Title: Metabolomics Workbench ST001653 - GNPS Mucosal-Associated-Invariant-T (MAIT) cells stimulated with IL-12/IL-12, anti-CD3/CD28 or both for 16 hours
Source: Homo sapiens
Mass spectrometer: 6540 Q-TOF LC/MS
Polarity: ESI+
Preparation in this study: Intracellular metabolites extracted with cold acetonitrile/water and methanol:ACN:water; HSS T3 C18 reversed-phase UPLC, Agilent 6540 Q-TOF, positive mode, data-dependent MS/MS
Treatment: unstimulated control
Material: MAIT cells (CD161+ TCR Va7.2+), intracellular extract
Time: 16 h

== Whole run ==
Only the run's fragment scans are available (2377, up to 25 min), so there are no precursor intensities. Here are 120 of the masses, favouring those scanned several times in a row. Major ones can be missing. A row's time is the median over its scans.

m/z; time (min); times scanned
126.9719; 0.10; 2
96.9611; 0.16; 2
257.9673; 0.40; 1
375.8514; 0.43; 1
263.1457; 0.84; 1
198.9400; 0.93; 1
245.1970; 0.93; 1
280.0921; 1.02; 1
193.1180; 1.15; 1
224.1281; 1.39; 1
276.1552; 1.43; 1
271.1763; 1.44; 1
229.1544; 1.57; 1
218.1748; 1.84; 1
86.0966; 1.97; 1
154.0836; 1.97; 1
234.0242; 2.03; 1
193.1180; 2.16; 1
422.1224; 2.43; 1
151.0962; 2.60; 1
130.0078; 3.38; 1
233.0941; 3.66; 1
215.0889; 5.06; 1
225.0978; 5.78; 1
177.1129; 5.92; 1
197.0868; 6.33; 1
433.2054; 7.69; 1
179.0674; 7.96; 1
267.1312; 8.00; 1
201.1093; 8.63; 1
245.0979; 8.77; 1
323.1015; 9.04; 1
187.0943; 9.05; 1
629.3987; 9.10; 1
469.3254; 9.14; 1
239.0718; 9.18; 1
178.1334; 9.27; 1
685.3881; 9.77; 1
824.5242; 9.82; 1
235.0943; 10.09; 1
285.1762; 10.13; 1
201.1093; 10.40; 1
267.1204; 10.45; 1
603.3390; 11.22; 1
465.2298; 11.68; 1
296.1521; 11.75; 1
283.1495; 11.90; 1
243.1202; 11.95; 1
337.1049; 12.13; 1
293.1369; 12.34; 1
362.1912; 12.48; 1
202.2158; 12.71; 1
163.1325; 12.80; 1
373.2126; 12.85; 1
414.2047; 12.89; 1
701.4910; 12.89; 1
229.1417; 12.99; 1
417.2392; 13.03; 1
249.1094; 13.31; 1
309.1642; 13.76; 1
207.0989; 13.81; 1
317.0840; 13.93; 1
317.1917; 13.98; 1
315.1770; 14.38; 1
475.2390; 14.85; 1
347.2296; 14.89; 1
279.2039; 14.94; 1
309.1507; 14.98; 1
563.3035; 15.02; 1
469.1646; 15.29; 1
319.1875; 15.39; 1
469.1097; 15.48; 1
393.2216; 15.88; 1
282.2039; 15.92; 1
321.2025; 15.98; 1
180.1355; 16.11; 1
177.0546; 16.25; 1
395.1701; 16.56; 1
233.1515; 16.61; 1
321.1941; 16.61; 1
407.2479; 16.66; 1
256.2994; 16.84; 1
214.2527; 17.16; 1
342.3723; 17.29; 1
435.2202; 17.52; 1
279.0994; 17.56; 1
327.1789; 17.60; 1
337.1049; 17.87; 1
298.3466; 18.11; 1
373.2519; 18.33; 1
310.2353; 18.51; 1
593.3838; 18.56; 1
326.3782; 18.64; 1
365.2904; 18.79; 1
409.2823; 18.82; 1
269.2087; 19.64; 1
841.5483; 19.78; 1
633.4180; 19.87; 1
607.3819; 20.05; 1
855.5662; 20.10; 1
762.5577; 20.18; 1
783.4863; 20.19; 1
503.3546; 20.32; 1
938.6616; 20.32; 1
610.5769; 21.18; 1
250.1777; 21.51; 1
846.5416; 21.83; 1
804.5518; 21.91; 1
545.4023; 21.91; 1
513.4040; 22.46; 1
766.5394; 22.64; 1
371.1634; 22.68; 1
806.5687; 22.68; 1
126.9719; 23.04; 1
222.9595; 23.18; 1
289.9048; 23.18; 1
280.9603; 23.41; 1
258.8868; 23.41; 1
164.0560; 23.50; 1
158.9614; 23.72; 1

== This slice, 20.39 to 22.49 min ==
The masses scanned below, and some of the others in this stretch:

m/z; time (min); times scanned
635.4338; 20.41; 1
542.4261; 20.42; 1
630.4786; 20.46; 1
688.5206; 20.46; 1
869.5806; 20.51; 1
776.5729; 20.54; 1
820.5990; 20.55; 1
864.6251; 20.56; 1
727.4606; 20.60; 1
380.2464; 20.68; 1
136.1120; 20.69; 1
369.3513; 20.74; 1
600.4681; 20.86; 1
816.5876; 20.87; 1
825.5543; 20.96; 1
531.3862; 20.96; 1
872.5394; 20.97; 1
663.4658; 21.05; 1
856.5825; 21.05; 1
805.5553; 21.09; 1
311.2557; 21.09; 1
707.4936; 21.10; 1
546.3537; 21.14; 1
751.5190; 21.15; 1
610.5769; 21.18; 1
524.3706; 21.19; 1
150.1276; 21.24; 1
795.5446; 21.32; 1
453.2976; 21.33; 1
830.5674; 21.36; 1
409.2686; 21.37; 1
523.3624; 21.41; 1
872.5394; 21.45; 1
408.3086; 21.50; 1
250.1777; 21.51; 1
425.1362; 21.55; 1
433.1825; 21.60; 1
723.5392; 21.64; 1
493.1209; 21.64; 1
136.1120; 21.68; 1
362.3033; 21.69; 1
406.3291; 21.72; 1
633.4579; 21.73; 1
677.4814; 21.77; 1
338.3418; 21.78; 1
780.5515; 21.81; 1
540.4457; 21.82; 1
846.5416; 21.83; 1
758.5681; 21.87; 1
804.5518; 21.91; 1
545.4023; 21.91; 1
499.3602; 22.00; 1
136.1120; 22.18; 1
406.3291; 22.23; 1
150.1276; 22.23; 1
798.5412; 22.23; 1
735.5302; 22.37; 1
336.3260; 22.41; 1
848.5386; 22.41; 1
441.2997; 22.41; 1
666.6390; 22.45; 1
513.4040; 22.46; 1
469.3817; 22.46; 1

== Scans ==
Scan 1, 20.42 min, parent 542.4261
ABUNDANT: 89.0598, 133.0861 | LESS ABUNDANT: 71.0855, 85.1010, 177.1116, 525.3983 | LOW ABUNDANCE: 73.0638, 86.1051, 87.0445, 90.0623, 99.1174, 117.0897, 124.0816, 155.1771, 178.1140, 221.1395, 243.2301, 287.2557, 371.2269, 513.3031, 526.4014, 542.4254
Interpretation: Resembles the [M+NH4]+ spectrum of Polidocanol (CCCCCCCCCCCCOCCOCCOCCOCCOCCOCCOCCOCCOCCO, m/z 600.4681); the precursor differs by -C3H6O. (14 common, 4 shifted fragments) Ion C27H60NO9+, neutral C27H56O9. Treat the relationship as a lead only.

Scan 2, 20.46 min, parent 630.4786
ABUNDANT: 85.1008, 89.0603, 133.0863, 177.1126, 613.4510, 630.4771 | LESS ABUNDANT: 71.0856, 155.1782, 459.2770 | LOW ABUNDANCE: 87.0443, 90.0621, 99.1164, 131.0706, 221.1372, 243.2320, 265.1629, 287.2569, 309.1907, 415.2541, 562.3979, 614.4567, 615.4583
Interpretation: Assigned product ions: 613.4510 C31H65O11+, 177.1126 C8H17O4+, 133.0863 C6H13O3+, 89.0603 C4H9O2+, 85.1008 C6H13+, 71.0856 C5H11+. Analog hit: Polidocanol | CCCCCCCCCCCCOCCOCCOCCOCCOCCOCCOCCOCCOCCO | [M+NH4]+ | delta +30.0106 | +CH2O. 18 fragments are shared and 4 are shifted. Formula C31H64O11, [M+NH4]+. Treat the relationship as a lead only.

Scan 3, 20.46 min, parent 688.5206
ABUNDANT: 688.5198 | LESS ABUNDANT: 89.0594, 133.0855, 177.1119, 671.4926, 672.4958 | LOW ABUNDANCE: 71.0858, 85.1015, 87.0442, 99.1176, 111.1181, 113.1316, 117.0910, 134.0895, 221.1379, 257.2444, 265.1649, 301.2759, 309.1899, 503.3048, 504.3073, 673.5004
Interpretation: Fragments: 671.4926 C34H71O12+, 177.1119 C8H17O4+, 133.0855 C6H13O3+, 89.0594 C4H9O2+. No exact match. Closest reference: Polidocanol, CCCCCCCCCCCCOCCOCCOCCOCCOCCOCCOCCOCCOCCO ([M+NH4]+ 600.4681), shifted by +88.0524 (+C4H8O2). (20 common, 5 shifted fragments) Likely C34H70O12, observed as [M+NH4]+. The formula is firmer than the structure.

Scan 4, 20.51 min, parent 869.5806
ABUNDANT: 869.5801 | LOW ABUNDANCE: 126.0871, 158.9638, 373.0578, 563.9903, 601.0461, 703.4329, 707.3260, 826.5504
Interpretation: Ion formula probably C42H86NaO16+. Another ion of the same compound would help confirm this.

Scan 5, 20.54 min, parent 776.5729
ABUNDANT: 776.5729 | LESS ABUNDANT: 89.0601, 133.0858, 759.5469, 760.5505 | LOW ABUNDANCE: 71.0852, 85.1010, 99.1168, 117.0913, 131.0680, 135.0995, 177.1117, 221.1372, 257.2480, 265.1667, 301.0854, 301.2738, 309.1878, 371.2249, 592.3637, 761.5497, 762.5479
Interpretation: Neutral losses: NH3 to 759.5469. Fragments: 759.5469 C38H79O14+, 89.0601 C4H9O2+. [M+NH4]+ of C38H78O14; a weak lead is CCCCCCCCCCCCOCCOCCOCCOCCOCCOCCOCCOCCOCCOCCOCCOCCOCCO or something close to it. Class: Organooxygen compounds.
Possible structures for C38H78O14 [M+NH4]+ (probability): CCCCCCCCCCCCOCCOCCOCCOCCOCCOCCOCCOCCOCCOCCOCCOCCOCCO: 19%; not listed: 81%

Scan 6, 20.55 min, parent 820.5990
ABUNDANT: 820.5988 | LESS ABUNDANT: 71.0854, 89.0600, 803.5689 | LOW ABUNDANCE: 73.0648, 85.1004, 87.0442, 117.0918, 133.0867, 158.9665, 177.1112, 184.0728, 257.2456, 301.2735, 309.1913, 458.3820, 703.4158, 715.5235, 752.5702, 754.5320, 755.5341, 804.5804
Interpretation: Fragment formulas: 803.5689 C40H83O15+, 754.5320 C38H76NO13+, 133.0867 C6H13O3+, 89.0600 C4H9O2+, 85.1004 C6H13+, 71.0854 C5H11+. Ion formula C40H86NO15+; adduct and structure open. Class: Organooxygen compounds.

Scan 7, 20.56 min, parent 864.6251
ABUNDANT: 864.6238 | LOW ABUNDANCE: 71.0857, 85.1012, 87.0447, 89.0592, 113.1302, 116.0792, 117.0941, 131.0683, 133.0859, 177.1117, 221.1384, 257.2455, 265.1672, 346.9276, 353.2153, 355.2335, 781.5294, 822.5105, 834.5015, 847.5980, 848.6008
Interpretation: Neutral losses: NH3 to 847.5980. Fragments: 133.0859 C6H13O3+, 85.1012 C6H13+. [M+NH4]+ of C42H86O16; probably CCCCCCCCCCCCOCCOCCOCCOCCOCCOCCOCCOCCOCCOCCOCCOCCOCCOCCOCCO or a near isomer.

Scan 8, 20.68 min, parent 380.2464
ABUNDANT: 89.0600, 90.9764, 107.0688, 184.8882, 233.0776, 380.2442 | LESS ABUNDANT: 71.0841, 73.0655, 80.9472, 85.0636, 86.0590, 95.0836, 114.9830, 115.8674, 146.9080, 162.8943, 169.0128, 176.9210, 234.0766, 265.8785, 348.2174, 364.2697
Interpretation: By mass alone: 89.0600 C4H9O2+, 73.0655 C4H9O+. Commonly read as 89.0600 (polyethylene glycol unit), though other structures fit.

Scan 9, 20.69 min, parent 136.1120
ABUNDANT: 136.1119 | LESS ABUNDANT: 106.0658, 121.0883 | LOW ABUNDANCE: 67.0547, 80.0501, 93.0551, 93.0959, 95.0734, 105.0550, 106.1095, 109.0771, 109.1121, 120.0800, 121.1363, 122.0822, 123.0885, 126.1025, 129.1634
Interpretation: Assigned product ions: 106.0658 C7H8N+, 67.0547 C5H7+. Ion formula C9H14N+; adduct and structure open.

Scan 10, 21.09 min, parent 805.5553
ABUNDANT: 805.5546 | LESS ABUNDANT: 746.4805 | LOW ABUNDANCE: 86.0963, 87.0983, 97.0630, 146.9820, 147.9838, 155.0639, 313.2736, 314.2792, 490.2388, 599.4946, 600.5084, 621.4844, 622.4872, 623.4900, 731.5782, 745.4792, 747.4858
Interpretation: Neutral losses: C3H9N to 746.4805. Ion formula C44H80NNaO8P+; adduct and structure open. What was isolated is the M+1 isotope of that ion.

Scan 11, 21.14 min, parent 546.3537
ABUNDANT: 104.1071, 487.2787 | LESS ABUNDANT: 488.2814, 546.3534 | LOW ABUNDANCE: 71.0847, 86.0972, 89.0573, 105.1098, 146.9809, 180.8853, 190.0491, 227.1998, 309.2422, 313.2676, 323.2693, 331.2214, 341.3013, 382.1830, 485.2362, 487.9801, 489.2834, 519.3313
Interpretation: Losses: C3H9N (trimethylamine) to 487.2787. Characteristic ions: 104.1071 choline. LPC 18:0, C26H54NO7P, [M+Na]+ (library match). (lysophosphatidylcholine)

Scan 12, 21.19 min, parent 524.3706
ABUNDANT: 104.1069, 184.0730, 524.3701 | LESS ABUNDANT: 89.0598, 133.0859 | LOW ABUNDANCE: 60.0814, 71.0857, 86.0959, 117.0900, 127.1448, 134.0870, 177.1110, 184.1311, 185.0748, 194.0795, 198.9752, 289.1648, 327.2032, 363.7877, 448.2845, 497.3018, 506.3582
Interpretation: Comes out with scan 11, and the two masses fit one molecule, C26H54NO7P, as [M+Na]+ there and [M+H]+ here. Fragments: 184.0730 C5H15NO4P+, 104.1069 C5H14NO+. Level 3: LPC 18:0 | C26H54NO7P | [M+H]+.

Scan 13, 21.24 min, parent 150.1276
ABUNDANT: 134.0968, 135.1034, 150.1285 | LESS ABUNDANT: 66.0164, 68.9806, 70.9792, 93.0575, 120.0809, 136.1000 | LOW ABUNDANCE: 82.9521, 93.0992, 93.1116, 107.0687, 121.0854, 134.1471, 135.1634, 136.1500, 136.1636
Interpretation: Fragment formulas: 134.0968 C9H12N+, 120.0809 C8H10N+. Ion formula C10H16N+; adduct and structure open.

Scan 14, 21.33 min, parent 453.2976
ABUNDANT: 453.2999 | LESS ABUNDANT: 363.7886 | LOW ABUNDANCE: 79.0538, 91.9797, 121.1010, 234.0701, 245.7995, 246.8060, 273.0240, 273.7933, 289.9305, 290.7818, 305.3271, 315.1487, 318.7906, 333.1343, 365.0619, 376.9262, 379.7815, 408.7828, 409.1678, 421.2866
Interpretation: By mass alone: 121.1010 C9H13+, 79.0538 C6H7+.

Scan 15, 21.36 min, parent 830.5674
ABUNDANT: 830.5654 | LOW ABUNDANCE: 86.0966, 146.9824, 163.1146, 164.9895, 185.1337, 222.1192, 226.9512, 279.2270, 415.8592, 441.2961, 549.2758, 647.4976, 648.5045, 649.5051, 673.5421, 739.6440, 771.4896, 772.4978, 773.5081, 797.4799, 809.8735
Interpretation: Fragments: 771.4896 C43H73NaO8P+, 146.9824 C2H5NaO4P+, 86.0966 C5H12N+. Likely formula C46H82NO8P ([M+Na]+, ion C46H82NNaO8P+). Class: Glycerophospholipids.

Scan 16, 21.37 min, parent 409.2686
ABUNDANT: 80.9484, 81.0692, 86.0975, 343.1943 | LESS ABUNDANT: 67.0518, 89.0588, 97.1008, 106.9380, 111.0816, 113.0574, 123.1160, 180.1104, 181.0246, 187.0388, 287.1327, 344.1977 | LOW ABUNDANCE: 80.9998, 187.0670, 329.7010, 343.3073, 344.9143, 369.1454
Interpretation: By mass alone: 123.1160 C9H15+, 97.1008 C7H13+, 89.0588 C4H9O2+, 81.0692 C6H9+. Commonly read as 89.0588 (polyethylene glycol unit), though other structures fit.

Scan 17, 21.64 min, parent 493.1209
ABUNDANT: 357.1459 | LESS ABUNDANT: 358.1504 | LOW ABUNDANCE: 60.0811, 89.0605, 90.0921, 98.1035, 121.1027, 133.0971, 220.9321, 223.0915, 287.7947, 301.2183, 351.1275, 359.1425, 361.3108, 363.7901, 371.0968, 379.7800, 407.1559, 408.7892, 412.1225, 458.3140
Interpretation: By mass alone: 133.0971 C5H13N2O2+, 90.0921 C4H12NO+, 89.0605 C4H9O2+, 60.0811 C3H10N+.

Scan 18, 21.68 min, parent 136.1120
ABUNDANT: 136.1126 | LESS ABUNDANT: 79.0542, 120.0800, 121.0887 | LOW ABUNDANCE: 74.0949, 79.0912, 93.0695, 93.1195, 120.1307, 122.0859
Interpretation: Fragments: 120.0800 C8H10N+, 79.0542 C6H7+. Ion formula C9H14N+; adduct and structure open.

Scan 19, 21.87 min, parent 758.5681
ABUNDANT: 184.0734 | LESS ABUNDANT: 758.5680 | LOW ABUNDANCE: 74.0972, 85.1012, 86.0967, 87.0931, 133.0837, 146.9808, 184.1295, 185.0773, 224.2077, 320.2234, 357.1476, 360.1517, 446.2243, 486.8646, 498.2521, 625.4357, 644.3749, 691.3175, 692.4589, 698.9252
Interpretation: Likely formula C42H80NO8P ([M+H]+, ion C42H81NO8P+). Class: Glycerophospholipids.

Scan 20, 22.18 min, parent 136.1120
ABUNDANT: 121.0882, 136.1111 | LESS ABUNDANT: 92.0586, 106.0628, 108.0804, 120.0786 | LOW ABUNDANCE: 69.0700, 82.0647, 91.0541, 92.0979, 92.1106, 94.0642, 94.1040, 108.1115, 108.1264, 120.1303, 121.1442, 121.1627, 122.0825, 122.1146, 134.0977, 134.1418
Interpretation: Peaks explained: 108.0804 C7H10N+, 94.0642 C6H8N+, 91.0541 C7H7+, 69.0700 C5H9+. Ion formula C9H14N+; adduct and structure open.

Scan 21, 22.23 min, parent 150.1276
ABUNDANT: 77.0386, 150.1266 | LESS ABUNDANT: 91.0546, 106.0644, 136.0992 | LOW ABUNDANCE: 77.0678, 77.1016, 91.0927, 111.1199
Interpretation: Fragments: 91.0546 C7H7+, 77.0386 C6H5+. Ion formula C10H16N+; adduct and structure open.

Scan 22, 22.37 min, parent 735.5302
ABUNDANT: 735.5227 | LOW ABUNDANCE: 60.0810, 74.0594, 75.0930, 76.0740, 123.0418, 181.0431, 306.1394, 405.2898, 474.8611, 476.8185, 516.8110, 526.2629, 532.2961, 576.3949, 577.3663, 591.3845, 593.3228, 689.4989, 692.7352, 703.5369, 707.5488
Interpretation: By mass alone: 74.0594 C3H8NO+, 60.0810 C3H10N+.

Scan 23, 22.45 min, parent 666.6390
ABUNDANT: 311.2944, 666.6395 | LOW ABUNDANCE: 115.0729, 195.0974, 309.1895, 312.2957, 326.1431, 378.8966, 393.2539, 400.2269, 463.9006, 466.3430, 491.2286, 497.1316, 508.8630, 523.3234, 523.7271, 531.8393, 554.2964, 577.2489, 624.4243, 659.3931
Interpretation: Ion formula probably C42H84NO4+. Class: Fatty Acyls.
Possible structures for C42H84NO4 [M]+ (probability): dimethylbis[2-(octadecanoyloxy)ethyl]azanium, CCCCCCCCCCCCCCCCCC(=O)OCC[N+](C)(C)CCOC(=O)CCCCCCCCCCCCCCCCC: 15%; not listed: 85%

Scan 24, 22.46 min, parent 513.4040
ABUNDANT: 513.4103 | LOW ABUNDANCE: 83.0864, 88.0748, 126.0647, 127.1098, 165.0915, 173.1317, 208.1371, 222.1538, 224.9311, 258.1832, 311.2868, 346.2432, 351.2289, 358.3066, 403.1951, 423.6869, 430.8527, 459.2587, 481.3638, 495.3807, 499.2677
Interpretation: By mass alone: 173.1317 C13H17+, 88.0748 C4H10NO+, 83.0864 C6H11+.

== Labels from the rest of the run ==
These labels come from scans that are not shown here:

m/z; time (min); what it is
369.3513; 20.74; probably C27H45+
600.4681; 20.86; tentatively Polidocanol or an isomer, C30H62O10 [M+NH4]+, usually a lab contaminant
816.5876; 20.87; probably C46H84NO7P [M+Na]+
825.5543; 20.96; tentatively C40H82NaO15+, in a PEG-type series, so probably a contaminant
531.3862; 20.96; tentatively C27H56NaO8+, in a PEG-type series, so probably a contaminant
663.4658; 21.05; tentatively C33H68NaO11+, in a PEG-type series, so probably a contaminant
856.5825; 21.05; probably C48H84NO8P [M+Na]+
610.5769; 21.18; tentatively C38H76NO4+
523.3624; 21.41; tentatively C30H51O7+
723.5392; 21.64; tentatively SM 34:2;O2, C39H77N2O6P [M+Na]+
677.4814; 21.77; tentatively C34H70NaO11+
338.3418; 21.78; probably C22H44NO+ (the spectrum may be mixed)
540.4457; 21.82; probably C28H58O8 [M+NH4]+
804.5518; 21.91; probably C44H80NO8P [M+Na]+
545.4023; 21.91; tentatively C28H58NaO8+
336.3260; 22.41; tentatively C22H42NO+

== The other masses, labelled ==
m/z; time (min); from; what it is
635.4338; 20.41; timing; probably [M+Na]+ of the molecule that gives 630.4786 (C31H64O11), in a PEG-type series, so probably a contaminant
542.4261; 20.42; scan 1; probably C27H56O9 [M+NH4]+, in a PEG-type series, so probably a contaminant
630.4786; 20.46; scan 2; probably C31H64O11 [M+NH4]+, in a PEG-type series, so probably a contaminant
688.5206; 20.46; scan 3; probably C34H70O12 [M+NH4]+, in a PEG-type series, so probably a contaminant
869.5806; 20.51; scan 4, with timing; probably [M+Na]+ of the molecule that gives 864.6251 (C42H86O16), usually a lab contaminant
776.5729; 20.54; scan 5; tentatively CCCCCCCCCCCCOCCOCCOCCOCCOCCOCCOCCOCCOCCOCCOCCOCCOCCO or an isomer, C38H78O14 [M+NH4]+, usually a lab contaminant
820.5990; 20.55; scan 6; C40H86NO15+, in a PEG-type series, so probably a contaminant
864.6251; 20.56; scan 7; likely CCCCCCCCCCCCOCCOCCOCCOCCOCCOCCOCCOCCOCCOCCOCCOCCOCCOCCOCCO or an isomer, C42H86O16 [M+NH4]+, usually a lab contaminant
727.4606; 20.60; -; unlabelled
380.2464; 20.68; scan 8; unlabelled
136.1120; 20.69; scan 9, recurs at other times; C9H14N+ (perhaps background, or a peak's tail)
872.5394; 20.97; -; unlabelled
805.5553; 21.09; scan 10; perhaps an isotope peak of C44H80NNaO8P+
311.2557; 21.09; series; probably a PEG-type polymer or detergent, one of a series with steps of C2H4O
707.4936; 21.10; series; probably a PEG-type polymer or detergent, one of a series with steps of C2H4O
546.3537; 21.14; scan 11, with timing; probably [M+Na]+ of the molecule that gives 524.3706 (LPC 18:0)
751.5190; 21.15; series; probably a PEG-type polymer or detergent, one of a series with steps of C2H4O
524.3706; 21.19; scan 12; LPC 18:0, C26H54NO7P [M+H]+
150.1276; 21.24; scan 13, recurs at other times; C10H16N+ (perhaps background, or a peak's tail)
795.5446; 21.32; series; probably a PEG-type polymer or detergent, one of a series with steps of C2H4O
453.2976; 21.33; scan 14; unlabelled
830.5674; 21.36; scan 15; probably C46H82NO8P [M+Na]+
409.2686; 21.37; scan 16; unlabelled
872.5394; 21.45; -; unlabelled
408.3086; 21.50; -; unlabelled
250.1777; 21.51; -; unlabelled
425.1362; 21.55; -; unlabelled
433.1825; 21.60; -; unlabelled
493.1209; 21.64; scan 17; unlabelled
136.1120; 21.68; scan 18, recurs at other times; C9H14N+ (perhaps background, or a peak's tail)
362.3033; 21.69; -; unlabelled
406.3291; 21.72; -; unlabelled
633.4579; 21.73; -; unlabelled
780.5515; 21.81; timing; probably [M+Na]+ of the molecule that gives 758.5681 (C42H80NO8P)
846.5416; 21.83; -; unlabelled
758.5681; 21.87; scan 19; probably C42H80NO8P [M+H]+
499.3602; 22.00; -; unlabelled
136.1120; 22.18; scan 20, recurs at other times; C9H14N+ (perhaps background, or a peak's tail)
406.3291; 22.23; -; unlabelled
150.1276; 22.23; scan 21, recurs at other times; C10H16N+ (perhaps background, or a peak's tail)
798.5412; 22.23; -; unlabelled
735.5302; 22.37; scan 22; unlabelled
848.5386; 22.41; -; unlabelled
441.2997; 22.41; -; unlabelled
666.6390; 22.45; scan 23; tentatively C42H84NO4+
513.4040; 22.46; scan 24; unlabelled
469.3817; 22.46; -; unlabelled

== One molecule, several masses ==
- At 20.46 min, 2 masses probably come from one molecule, C31H64O11, in a PEG-type series, so probably a contaminant: 630.4786 [M+NH4]+ and 635.4338 [M+Na]+.
- At 20.56 min, 2 masses probably come from one molecule, likely CCCCCCCCCCCCOCCOCCOCCOCCOCCOCCOCCOCCOCCOCCOCCOCCOCCOCCOCCO or an isomer (C42H86O16), usually a lab contaminant: 864.6251 [M+NH4]+ and 869.5806 [M+Na]+.
- At 21.19 min, 2 masses probably come from one molecule, LPC 18:0 (C26H54NO7P): 524.3706 [M+H]+ and 546.3537 [M+Na]+.
- At 21.87 min, 2 masses probably come from one molecule, C42H80NO8P: 758.5681 [M+H]+ and 780.5515 [M+Na]+.